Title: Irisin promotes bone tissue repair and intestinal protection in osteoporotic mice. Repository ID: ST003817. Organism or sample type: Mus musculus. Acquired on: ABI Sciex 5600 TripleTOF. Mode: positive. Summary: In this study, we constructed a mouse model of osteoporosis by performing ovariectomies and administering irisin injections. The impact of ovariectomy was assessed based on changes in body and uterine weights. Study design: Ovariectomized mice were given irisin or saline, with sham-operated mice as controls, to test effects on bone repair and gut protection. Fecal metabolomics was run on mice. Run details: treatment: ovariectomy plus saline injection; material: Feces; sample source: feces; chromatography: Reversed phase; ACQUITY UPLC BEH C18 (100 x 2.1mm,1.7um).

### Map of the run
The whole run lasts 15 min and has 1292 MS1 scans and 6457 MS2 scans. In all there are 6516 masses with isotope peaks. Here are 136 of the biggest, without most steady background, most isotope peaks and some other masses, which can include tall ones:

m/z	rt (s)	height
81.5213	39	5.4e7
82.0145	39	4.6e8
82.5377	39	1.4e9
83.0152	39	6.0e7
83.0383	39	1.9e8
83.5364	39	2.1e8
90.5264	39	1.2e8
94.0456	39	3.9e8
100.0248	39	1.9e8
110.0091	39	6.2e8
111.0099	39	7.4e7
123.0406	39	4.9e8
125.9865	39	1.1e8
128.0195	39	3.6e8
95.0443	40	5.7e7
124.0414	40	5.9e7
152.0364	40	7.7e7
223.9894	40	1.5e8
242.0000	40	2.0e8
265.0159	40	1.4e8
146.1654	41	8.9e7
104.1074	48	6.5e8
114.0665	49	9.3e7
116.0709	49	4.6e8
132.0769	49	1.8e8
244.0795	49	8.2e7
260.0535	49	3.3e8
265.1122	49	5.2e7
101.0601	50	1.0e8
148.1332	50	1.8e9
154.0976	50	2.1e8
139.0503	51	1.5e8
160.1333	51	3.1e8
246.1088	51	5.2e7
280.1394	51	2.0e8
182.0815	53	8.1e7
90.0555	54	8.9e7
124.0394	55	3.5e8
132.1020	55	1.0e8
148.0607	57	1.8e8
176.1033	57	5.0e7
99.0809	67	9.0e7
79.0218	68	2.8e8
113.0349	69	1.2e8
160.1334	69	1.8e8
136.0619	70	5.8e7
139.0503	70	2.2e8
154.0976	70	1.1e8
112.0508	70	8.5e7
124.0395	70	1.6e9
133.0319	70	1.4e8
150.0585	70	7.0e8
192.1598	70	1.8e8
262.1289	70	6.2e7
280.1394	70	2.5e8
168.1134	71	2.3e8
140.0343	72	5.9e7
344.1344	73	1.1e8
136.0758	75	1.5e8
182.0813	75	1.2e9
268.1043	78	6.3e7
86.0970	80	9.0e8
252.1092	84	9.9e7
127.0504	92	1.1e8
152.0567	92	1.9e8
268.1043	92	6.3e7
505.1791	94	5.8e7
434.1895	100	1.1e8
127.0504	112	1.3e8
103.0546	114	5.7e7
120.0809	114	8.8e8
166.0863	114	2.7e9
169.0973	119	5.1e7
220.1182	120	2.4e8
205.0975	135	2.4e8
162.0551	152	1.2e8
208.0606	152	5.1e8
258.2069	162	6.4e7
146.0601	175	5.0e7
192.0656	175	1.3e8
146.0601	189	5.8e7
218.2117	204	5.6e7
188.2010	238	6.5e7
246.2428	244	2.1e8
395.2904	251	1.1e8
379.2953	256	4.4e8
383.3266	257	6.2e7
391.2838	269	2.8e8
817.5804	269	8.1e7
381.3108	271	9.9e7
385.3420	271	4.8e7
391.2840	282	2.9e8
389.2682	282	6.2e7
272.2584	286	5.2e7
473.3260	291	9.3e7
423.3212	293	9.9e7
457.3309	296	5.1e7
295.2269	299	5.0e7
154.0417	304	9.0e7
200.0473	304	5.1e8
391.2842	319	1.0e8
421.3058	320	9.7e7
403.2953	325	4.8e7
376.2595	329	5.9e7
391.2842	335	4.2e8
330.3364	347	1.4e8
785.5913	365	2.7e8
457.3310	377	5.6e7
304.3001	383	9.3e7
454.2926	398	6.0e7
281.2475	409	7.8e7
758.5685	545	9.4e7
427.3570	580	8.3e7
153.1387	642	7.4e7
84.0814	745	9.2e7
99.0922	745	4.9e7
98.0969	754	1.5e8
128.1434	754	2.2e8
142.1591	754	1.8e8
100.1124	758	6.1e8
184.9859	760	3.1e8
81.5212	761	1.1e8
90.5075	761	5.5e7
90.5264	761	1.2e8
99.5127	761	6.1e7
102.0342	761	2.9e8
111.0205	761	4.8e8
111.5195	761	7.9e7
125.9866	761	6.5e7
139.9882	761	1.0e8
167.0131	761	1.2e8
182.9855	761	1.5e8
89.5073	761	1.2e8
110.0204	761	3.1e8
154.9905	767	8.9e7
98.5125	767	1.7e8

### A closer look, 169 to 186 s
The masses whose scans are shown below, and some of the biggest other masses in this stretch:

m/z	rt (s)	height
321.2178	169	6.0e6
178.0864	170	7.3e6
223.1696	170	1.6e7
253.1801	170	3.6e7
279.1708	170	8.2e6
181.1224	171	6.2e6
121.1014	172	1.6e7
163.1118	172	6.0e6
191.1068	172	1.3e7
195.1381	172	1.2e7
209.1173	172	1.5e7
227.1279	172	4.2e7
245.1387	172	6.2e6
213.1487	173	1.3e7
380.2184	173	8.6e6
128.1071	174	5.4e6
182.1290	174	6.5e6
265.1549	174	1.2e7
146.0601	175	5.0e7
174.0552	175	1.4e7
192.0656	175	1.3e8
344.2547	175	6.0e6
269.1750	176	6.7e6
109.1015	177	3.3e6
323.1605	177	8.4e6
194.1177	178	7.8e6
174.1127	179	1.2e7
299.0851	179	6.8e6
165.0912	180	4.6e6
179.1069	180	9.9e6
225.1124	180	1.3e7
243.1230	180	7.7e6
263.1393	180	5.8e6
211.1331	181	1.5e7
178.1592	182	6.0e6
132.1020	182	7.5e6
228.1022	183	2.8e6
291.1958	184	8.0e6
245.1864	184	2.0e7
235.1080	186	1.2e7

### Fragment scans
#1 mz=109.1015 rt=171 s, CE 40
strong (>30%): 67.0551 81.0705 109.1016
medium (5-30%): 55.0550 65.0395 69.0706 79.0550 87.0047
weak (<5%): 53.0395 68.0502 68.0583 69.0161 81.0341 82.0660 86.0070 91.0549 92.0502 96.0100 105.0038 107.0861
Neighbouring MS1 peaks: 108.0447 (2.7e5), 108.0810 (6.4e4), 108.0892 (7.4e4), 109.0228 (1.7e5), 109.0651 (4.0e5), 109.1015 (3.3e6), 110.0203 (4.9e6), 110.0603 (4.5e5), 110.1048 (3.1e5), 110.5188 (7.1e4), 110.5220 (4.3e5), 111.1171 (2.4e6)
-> The ion is C8H13+.
Peak assignments: 55.0550 C4H7+ (C4H6 lost); 65.0395 C5H5+ (C3H8 lost); 67.0551 C5H7+ (C3H6 lost); 69.0706 C5H9+ (C3H4 lost); 79.0550 C6H7+ (C2H6 lost); 81.0705 C6H9+ (C2H4 lost); 109.1016 C8H13+ precursor

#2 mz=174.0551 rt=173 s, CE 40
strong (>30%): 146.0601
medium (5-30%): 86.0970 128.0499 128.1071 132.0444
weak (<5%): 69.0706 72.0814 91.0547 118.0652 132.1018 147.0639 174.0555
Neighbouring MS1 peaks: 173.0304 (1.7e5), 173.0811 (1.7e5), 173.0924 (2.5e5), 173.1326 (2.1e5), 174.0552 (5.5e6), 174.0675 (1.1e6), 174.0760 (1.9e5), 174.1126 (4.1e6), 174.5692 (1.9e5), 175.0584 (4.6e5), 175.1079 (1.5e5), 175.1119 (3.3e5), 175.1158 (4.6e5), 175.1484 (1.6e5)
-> Likely formula C10H7NO2 ([M+H]+, ion C10H8NO2+). The spectrum may be mixed.
Peak assignments: 128.0499 C9H6N+ (CH2O2 lost); 132.0444 C8H6NO+ (C2H2O lost); 146.0601 C9H8NO+ (CO lost); 174.0555 C10H8NO2+ precursor
Possible structures (probability): N-Phenylmaleimide, O=C1C=CC(=O)N1c1ccccc1 as [M+H]+, p=0.09; (2-oxo-2,3-dihydro-1H-indol-3-yl)acetic acid, O=C(O)CC1C(O)=Nc2ccccc21 as [M+H-H2O]+, p=0.06; none of these, p=0.85

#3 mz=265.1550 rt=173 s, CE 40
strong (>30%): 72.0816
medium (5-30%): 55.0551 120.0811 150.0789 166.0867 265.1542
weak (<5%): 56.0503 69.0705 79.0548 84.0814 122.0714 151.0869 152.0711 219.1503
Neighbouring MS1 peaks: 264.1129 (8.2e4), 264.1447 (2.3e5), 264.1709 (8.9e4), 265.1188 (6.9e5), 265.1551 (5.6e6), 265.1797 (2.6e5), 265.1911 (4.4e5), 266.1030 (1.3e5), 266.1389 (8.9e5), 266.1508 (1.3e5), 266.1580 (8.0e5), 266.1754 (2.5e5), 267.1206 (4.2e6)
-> Likely Valylphenylalanine, CC(C)C(N)C(=O)NC(Cc1ccccc1)C(=O)O or a close isomer (C14H20N2O3, [M+H]+). Class: Carboxylic acids and derivatives.
Peak assignments: 55.0551 C4H7+; 72.0816 C4H10N+; 120.0811 C8H10N+; 166.0867 C9H12NO2+ (C5H9NO lost); 265.1542 C14H21N2O3+ precursor

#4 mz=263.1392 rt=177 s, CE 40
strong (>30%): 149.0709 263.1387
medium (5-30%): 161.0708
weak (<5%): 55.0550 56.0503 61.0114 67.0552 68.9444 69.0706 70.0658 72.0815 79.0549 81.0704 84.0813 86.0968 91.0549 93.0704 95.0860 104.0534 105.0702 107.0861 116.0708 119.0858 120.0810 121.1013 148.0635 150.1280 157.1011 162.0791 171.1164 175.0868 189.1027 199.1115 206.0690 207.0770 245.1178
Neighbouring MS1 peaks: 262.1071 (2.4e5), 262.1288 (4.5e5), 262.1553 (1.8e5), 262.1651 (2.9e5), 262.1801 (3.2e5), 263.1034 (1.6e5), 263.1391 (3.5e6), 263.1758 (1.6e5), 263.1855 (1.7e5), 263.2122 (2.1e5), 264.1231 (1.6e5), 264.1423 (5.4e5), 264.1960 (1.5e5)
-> Ion formula probably C14H19N2O3+. The call may need more than this one scan.
Peak assignments: 56.0503 C3H6N+; 69.0706 C5H9+; 70.0658 C4H8N+; 79.0549 C6H7+; 81.0704 C6H9+; 84.0813 C5H10N+; 86.0968 C5H12N+; 91.0549 C7H7+; 116.0708 C5H10NO2+; 120.0810 C8H10N+; 148.0635 C8H8N2O+•; 149.0709 C8H9N2O+; 161.0708 C9H9N2O+; 175.0868 C10H11N2O+ (C4H8O2 lost); 189.1027 C11H13N2O+ (C3H6O2 lost); 207.0770 C10H11N2O3+ (C4H8 lost); 263.1387 C14H19N2O3+ precursor

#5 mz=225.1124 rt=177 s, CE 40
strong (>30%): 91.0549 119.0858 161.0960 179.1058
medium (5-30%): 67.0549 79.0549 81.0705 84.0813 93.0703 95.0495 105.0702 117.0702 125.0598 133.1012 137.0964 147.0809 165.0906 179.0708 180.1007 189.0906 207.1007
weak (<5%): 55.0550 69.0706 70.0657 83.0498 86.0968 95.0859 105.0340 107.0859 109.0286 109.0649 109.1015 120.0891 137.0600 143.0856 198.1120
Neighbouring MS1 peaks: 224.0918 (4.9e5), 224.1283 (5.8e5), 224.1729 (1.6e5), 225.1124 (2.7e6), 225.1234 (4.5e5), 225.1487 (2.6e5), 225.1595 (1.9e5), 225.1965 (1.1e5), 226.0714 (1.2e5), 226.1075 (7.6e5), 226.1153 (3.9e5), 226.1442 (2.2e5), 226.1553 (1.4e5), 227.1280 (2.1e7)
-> Likely formula C12H16O4 ([M+H]+, ion C12H17O4+).
Peak assignments: 55.0550 C4H7+; 67.0549 C5H7+; 79.0549 C6H7+; 81.0705 C6H9+; 91.0549 C7H7+; 93.0703 C7H9+; 95.0495 C6H7O+; 95.0859 C7H11+; 105.0702 C8H9+; 107.0859 C8H11+; 117.0702 C9H9+; 119.0858 C9H11+; 125.0598 C7H9O2+; 133.1012 C10H13+ (C2H4O4 lost); 137.0964 C9H13O+ (C3H4O3 lost); 147.0809 C10H11O+ (C2H6O3 lost); 161.0960 C11H13O+ (CH2O2 + H2O lost); 179.0708 C10H11O3+ (C2H6O lost)

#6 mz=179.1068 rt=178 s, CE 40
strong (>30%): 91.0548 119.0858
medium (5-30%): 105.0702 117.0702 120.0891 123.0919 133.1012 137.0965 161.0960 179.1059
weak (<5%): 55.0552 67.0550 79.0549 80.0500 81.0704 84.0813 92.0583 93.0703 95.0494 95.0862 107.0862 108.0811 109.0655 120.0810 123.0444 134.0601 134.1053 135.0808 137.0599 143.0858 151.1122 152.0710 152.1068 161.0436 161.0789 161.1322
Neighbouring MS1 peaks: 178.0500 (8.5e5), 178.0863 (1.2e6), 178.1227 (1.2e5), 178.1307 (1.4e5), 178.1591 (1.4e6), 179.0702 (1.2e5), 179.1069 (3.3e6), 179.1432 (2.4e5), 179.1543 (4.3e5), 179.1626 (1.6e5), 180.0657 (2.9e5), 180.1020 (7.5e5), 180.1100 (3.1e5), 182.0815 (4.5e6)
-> Likely formula C11H14O2 ([M+H]+, ion C11H15O2+).
Peak assignments: 79.0549 C6H7+; 91.0548 C7H7+ (C4H8O2 lost); 105.0702 C8H9+ (C3H6O2 lost); 117.0702 C9H9+ (C2H6O2 lost); 119.0858 C9H11+ (C2H4O2 lost); 133.1012 C10H13+ (CH2O2 lost); 137.0965 C9H13O+ (C2H2O lost); 161.0960 C11H13O+ (H2O lost); 179.1059 C11H15O2+ precursor

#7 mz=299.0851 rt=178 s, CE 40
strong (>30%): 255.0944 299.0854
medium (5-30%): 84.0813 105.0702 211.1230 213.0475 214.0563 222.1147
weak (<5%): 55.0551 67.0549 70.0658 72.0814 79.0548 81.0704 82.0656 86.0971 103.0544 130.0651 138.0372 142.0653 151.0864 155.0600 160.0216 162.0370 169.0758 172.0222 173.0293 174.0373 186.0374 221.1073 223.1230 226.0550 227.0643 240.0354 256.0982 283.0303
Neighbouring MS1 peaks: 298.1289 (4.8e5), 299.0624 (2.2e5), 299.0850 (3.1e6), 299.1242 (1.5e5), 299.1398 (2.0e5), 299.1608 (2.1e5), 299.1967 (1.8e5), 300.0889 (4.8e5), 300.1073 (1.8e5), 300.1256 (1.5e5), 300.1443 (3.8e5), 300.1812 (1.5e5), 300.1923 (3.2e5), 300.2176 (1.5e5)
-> Ion formula probably C16H15N2O2S+.

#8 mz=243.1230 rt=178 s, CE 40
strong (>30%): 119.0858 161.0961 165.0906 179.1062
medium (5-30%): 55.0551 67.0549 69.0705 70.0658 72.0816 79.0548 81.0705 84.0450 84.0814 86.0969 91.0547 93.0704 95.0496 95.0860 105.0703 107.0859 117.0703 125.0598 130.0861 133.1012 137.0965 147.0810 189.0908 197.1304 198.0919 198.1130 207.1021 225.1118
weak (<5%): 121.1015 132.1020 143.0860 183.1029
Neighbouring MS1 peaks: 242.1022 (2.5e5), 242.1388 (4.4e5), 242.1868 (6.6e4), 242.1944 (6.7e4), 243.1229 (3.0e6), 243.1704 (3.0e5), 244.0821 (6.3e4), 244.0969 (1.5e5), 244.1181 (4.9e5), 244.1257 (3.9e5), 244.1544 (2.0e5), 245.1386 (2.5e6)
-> Mass differences fit 2 H2O to 207.1021, 3 H2O to 189.0908. Fragments with one fitting formula: 137.0965 C9H13O+, 133.1012 C10H13+, 119.0858 C9H11+, 107.0859 C8H11+, 105.0703 C8H9+, 95.0860 C7H11+, 95.0496 C6H7O+, 93.0704 C7H9+, 91.0547 C7H7+, 86.0969 C5H12N+, 84.0814 C5H10N+, 84.0450 C4H6NO+, 81.0705 C6H9+, 79.0548 C6H7+, 72.0816 C4H10N+, 70.0658 C4H8N+, 69.0705 C5H9+, 67.0549 C5H7+, 55.0551 C4H7+. Possible markers: 91.0547 (benzyl or tropylium), 86.0969 (leucine or isoleucine immonium), 84.0814 (lysine or pipecolate immonium). No confident formula. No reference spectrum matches.

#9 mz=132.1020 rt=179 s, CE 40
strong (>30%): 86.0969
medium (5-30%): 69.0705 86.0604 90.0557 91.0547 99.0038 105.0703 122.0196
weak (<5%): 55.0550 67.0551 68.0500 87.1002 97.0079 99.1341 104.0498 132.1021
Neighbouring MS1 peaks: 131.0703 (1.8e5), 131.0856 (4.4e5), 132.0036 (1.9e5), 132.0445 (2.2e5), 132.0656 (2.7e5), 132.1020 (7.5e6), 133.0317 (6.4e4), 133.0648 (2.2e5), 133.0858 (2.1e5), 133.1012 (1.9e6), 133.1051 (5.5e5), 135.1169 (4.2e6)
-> Likely formula C6H13NO2 ([M+H]+, ion C6H14NO2+). Class: Carboxylic acids and derivatives.
Peak assignments: 69.0705 C5H9+ (CH5NO2 lost); 86.0604 C4H8NO+ (C2H6O lost); 86.0969 C5H12N+ (CH2O2 lost); 90.0557 C3H8NO2+ (C3H6 lost); 132.1021 C6H14NO2+ precursor
Possible structures for C6H13NO2 [M+H]+ (probability): Leucine, CC(C)CC(N)C(=O)O, p=0.15; Isoleucine, CCC(C)C(N)C(=O)O, p=0.04; Norleucine, CCCCC(N)C(=O)O, p=0.04; none of these, p=0.77

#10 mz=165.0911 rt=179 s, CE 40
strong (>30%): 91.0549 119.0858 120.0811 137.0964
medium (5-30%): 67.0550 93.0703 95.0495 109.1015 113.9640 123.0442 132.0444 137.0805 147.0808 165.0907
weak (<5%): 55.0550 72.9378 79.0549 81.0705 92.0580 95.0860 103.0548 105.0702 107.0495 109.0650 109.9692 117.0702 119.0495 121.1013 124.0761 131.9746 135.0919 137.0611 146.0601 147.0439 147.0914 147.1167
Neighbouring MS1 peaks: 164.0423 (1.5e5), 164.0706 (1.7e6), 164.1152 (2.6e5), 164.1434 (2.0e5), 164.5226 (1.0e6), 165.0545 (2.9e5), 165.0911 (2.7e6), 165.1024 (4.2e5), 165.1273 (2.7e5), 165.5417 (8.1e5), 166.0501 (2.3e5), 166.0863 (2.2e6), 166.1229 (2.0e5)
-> Mass differences fit CO to 137.0964, CH2O2 to 119.0858. Fragments with one fitting formula: 137.0964 C9H13O+, 123.0442 C7H7O2+, 120.0811 C8H10N+, 119.0858 C9H11+, 109.1015 C8H13+, 95.0495 C6H7O+, 93.0703 C7H9+, 91.0549 C7H7+, 67.0550 C5H7+. Possible markers: 120.0811 (phenylalanine immonium), 91.0549 (benzyl or tropylium). No confident formula. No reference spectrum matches. The spectrum may be mixed.

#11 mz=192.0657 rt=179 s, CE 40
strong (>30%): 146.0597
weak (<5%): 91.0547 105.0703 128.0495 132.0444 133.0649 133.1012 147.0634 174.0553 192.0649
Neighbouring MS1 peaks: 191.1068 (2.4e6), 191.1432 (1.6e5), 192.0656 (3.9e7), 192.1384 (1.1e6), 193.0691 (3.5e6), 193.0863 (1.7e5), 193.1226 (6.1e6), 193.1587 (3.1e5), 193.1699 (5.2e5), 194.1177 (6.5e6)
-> Likely formula C10H9NO3 ([M+H]+, ion C10H10NO3+). Class: Indoles and derivatives.
Peak assignments: 146.0597 C9H8NO+ (CH2O2 lost); 174.0553 C10H8NO2+ (H2O lost); 192.0649 C10H10NO3+ precursor
Possible structures for C10H9NO3 [M+H]+ (probability): 5-hydroxyindole-3-acetic acid, O=C(O)Cc1c[nH]c2ccc(O)cc12, p=0.39; (2-oxo-2,3-dihydro-1H-indol-3-yl)acetic acid, O=C(O)CC1C(O)=Nc2ccccc21, p=0.07; none of these, p=0.54

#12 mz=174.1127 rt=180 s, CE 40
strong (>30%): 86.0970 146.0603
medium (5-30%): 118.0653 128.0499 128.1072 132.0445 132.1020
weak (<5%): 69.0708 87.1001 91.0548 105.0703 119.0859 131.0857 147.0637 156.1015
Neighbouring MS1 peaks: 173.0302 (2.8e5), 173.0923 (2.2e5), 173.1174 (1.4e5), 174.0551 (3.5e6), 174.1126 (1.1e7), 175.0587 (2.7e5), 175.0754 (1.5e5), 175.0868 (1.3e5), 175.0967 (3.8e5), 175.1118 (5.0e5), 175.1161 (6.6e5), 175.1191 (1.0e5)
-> Likely formula C8H15NO3 ([M+H]+, ion C8H16NO3+). Class: Carboxylic acids and derivatives.
Peak assignments: 86.0970 C5H12N+ (C3H4O3 lost); 128.1072 C7H14NO+ (CH2O2 lost); 132.1020 C6H14NO2+ (C2H2O lost)
Possible structures for C8H15NO3 [M+H]+ (probability): N-acetyl-l-leucine, CC(=O)NC(CC(C)C)C(=O)O, p=0.38; N-acetyl-d-norleucine, CCCCC(NC(C)=O)C(=O)O, p=0.07; N-Acetyl-allo-isoleucine, CCC(C)C(NC(C)=O)C(=O)O, p=0.04; none of these, p=0.51

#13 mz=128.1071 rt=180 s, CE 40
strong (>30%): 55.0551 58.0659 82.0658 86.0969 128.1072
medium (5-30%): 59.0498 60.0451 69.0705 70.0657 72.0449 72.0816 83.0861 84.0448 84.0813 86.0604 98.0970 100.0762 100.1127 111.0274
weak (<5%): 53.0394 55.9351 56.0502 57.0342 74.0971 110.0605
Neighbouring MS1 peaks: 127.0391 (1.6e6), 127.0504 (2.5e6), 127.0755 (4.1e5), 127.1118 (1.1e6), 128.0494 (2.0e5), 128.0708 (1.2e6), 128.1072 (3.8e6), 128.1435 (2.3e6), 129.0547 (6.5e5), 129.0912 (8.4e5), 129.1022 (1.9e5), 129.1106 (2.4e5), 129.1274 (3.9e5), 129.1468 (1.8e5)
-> The ion is C7H14NO+.
Peak assignments: 55.0551 C4H7+ (C3H7NO lost); 56.0502 C3H6N+ (C4H8O lost); 58.0659 C3H8N+ (C4H6O lost); 59.0498 C3H7O+ (C4H7N lost); 60.0451 C2H6NO+ (C5H8 lost); 69.0705 C5H9+ (C2H5NO lost); 70.0657 C4H8N+ (C3H6O lost); 72.0449 C3H6NO+ (C4H8 lost); 72.0816 C4H10N+ (C3H4O lost); 74.0971 C4H12N+ (C3H2O lost); 82.0658 C5H8N+ (C2H6O lost); 83.0861 C6H11+ (CH3NO lost); 84.0448 C4H6NO+ (C3H8 lost); 84.0813 C5H10N+ (C2H4O lost); 86.0604 C4H8NO+ (C3H6 lost); 86.0969 C5H12N+ (C2H2O lost); 98.0970 C6H12N+ (CH2O lost); 100.0762 C5H10NO+ (C2H4 lost); 100.1127 C6H14N+ (CO lost); 128.1072 C7H14NO+ precursor

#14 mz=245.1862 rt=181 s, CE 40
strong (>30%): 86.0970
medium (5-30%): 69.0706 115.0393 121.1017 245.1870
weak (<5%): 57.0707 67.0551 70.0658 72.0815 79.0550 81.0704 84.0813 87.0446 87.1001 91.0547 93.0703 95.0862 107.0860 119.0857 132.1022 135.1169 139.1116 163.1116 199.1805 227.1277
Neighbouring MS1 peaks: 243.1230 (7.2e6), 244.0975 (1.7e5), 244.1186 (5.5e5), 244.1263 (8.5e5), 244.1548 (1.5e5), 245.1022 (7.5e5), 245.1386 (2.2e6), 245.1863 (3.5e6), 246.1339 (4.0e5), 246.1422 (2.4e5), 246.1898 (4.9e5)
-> The ion is C12H25N2O3+. Class: Carboxylic acids and derivatives.
Peak assignments: 69.0706 C5H9+; 86.0970 C5H12N+; 115.0393 C5H7O3+; 121.1017 C9H13+; 245.1870 C12H25N2O3+ precursor

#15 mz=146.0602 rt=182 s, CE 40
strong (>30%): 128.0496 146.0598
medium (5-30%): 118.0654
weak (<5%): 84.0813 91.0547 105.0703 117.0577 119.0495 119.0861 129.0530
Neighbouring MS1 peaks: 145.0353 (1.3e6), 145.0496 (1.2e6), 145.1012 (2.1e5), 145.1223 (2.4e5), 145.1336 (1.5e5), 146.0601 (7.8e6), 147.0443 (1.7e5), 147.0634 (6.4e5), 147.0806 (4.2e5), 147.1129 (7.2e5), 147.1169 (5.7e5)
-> Comes out with scan 11, whose fragments include this mass, so it may be a piece formed before the scan. From this scan alone: The ion is C9H8NO+.
Peak assignments: 91.0547 C7H7+ (C2HNO lost); 118.0654 C8H8N+ (CO lost); 119.0495 C8H7O+ (HCN lost); 128.0496 C9H6N+ (H2O lost); 146.0598 C9H8NO+ precursor

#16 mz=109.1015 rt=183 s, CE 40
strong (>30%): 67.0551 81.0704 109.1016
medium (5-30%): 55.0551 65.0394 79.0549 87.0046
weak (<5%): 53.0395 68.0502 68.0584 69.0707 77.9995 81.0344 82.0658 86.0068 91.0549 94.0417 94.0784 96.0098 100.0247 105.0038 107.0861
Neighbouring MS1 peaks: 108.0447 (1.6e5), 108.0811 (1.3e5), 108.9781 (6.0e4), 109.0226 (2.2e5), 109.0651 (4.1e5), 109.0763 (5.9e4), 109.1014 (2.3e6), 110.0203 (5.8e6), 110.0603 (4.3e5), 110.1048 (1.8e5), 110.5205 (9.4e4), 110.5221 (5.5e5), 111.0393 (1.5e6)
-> The ion is C8H13+.
Peak assignments: 55.0551 C4H7+ (C4H6 lost); 65.0394 C5H5+ (C3H8 lost); 67.0551 C5H7+ (C3H6 lost); 69.0707 C5H9+ (C3H4 lost); 79.0549 C6H7+ (C2H6 lost); 81.0704 C6H9+ (C2H4 lost); 109.1016 C8H13+ precursor

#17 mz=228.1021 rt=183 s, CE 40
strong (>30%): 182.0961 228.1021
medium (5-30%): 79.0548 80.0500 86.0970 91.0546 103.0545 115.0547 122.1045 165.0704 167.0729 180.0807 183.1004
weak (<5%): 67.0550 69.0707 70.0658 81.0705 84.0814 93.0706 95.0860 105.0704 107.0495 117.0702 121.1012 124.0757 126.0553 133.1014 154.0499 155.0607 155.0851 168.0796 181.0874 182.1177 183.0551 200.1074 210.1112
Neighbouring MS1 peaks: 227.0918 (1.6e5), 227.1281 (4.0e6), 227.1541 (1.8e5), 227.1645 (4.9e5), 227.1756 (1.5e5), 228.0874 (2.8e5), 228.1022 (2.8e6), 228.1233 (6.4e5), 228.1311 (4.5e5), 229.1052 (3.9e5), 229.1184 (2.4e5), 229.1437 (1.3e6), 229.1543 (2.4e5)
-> Likely formula C14H13NO2 ([M+H]+, ion C14H14NO2+).

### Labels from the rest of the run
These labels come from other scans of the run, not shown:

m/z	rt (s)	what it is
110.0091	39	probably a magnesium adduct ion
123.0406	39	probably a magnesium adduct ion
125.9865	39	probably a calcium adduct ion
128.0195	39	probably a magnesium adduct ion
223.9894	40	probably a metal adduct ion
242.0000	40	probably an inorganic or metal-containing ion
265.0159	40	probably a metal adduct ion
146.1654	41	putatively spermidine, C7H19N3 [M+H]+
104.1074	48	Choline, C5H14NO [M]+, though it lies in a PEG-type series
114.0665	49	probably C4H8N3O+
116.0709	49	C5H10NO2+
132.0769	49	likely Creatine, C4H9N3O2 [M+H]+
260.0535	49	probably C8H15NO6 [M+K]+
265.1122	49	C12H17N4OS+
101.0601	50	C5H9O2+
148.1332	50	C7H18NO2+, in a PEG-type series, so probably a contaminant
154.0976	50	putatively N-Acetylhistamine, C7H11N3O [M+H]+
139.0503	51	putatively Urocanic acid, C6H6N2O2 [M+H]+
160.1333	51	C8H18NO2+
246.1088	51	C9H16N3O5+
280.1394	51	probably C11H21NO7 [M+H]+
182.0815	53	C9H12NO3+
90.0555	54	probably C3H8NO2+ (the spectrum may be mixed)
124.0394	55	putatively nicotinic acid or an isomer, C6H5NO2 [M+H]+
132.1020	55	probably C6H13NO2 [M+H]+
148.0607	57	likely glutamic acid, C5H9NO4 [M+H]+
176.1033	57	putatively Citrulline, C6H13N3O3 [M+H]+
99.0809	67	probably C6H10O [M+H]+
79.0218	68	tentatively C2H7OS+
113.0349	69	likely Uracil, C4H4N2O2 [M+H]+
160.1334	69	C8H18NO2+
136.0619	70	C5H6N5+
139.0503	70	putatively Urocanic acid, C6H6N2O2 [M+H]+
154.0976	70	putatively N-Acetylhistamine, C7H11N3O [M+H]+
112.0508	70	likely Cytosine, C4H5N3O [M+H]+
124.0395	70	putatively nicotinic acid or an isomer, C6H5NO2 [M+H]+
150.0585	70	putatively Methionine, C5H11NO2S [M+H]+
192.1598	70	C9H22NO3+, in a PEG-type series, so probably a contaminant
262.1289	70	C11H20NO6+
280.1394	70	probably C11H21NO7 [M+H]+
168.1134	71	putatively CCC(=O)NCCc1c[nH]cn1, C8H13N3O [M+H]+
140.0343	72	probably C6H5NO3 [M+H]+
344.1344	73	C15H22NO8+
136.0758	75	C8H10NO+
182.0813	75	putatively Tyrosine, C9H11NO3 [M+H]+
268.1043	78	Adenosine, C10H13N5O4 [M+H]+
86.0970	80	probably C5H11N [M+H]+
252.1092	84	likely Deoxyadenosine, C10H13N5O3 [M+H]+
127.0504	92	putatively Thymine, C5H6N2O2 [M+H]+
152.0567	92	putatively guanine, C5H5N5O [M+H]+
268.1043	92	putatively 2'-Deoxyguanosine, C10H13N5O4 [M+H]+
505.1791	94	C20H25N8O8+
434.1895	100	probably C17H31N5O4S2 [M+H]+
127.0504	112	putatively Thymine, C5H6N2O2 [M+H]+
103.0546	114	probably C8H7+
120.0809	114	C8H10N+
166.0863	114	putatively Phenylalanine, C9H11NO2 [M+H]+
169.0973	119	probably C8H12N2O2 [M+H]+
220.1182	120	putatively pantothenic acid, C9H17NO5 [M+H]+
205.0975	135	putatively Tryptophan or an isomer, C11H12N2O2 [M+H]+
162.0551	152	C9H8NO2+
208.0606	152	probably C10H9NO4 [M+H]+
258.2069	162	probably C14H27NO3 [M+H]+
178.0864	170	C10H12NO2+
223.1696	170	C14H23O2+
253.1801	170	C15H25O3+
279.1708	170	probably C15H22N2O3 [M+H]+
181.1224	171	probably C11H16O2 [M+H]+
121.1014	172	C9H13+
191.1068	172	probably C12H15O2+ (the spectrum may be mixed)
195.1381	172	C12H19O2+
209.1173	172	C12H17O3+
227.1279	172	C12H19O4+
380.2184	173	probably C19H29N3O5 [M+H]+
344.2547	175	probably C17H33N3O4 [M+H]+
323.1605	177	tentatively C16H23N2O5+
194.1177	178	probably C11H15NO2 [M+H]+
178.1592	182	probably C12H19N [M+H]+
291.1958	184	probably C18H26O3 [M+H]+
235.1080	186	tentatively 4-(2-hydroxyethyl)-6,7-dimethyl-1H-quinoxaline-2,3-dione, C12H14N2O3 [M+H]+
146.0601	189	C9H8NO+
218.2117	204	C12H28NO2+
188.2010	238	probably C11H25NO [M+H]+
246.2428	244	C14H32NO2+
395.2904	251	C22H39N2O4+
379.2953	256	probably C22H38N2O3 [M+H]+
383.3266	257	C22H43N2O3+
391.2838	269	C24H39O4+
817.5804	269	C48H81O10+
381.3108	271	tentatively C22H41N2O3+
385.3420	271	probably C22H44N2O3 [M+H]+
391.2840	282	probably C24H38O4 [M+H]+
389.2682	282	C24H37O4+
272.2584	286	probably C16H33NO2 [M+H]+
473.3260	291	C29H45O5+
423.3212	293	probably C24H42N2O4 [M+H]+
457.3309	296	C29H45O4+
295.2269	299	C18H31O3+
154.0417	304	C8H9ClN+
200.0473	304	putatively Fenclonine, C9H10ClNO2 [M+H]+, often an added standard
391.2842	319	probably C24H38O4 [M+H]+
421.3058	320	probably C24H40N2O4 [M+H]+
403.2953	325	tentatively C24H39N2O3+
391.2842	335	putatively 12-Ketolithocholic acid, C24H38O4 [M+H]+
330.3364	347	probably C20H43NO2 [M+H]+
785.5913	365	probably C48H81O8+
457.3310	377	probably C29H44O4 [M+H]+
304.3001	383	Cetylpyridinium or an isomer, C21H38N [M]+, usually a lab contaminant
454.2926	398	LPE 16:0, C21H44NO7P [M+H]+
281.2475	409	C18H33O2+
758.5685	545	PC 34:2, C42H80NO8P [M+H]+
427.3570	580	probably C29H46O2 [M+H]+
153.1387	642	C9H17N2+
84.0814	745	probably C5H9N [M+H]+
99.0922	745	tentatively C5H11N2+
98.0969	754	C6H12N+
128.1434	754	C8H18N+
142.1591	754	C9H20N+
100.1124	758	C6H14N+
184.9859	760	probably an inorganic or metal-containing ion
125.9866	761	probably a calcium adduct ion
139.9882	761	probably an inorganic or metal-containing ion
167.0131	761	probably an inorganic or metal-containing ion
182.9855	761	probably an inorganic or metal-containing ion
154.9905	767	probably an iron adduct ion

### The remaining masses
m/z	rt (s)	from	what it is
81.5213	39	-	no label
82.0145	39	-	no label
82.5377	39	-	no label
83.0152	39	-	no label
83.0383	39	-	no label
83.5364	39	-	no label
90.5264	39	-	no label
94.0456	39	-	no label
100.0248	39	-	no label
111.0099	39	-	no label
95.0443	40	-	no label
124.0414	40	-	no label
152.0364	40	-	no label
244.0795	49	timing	probably [M+Na]+ of the molecule that gives 260.0535 (C8H15NO6)
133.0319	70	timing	probably [M+H-NH3]+ of the molecule that gives 150.0585 (putatively Methionine)
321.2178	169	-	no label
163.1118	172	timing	probably [M+H-H2O]+ of the molecule that gives 181.1224 (C11H16O2)
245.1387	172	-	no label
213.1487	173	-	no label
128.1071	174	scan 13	C7H14NO+
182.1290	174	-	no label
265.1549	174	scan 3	likely Valylphenylalanine or an isomer, C14H20N2O3 [M+H]+
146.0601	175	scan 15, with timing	C9H8NO+, probably an in-source fragment of the molecule that gives 192.0656 (C10H9NO3)
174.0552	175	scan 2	probably C10H7NO2 [M+H]+ (the spectrum may be mixed)
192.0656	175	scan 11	probably C10H9NO3 [M+H]+
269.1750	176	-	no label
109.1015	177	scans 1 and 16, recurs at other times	C8H13+ (perhaps background, or a peak's tail)
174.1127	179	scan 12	probably C8H15NO3 [M+H]+
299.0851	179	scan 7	tentatively C16H15N2O2S+
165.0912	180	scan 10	no label
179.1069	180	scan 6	probably C11H14O2 [M+H]+
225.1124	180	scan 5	probably C12H16O4 [M+H]+
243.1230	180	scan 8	no label
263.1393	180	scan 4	tentatively C14H19N2O3+
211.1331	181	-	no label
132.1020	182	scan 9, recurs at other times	probably C6H13NO2 [M+H]+ (perhaps background, or a peak's tail)
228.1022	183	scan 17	probably C14H13NO2 [M+H]+
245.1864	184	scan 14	C12H25N2O3+
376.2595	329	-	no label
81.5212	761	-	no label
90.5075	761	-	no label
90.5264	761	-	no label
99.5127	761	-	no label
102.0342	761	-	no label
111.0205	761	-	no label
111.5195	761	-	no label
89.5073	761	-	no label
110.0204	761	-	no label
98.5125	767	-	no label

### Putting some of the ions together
- At 49 s, 2 masses probably come from one molecule, C8H15NO6: 260.0535 [M+K]+ and 244.0795 [M+Na]+.
- At 70 s, 2 masses probably come from one molecule, putatively Methionine (C5H11NO2S): 150.0585 [M+H]+ and 133.0319 [M+H-NH3]+.
- At 171 s, 2 masses probably come from one molecule, C11H16O2: 181.1224 [M+H]+ and 163.1118 [M+H-H2O]+.
- At 175 s, 2 masses probably come from one molecule, C10H9NO3: 192.0656 [M+H]+ and 146.0601 fragment.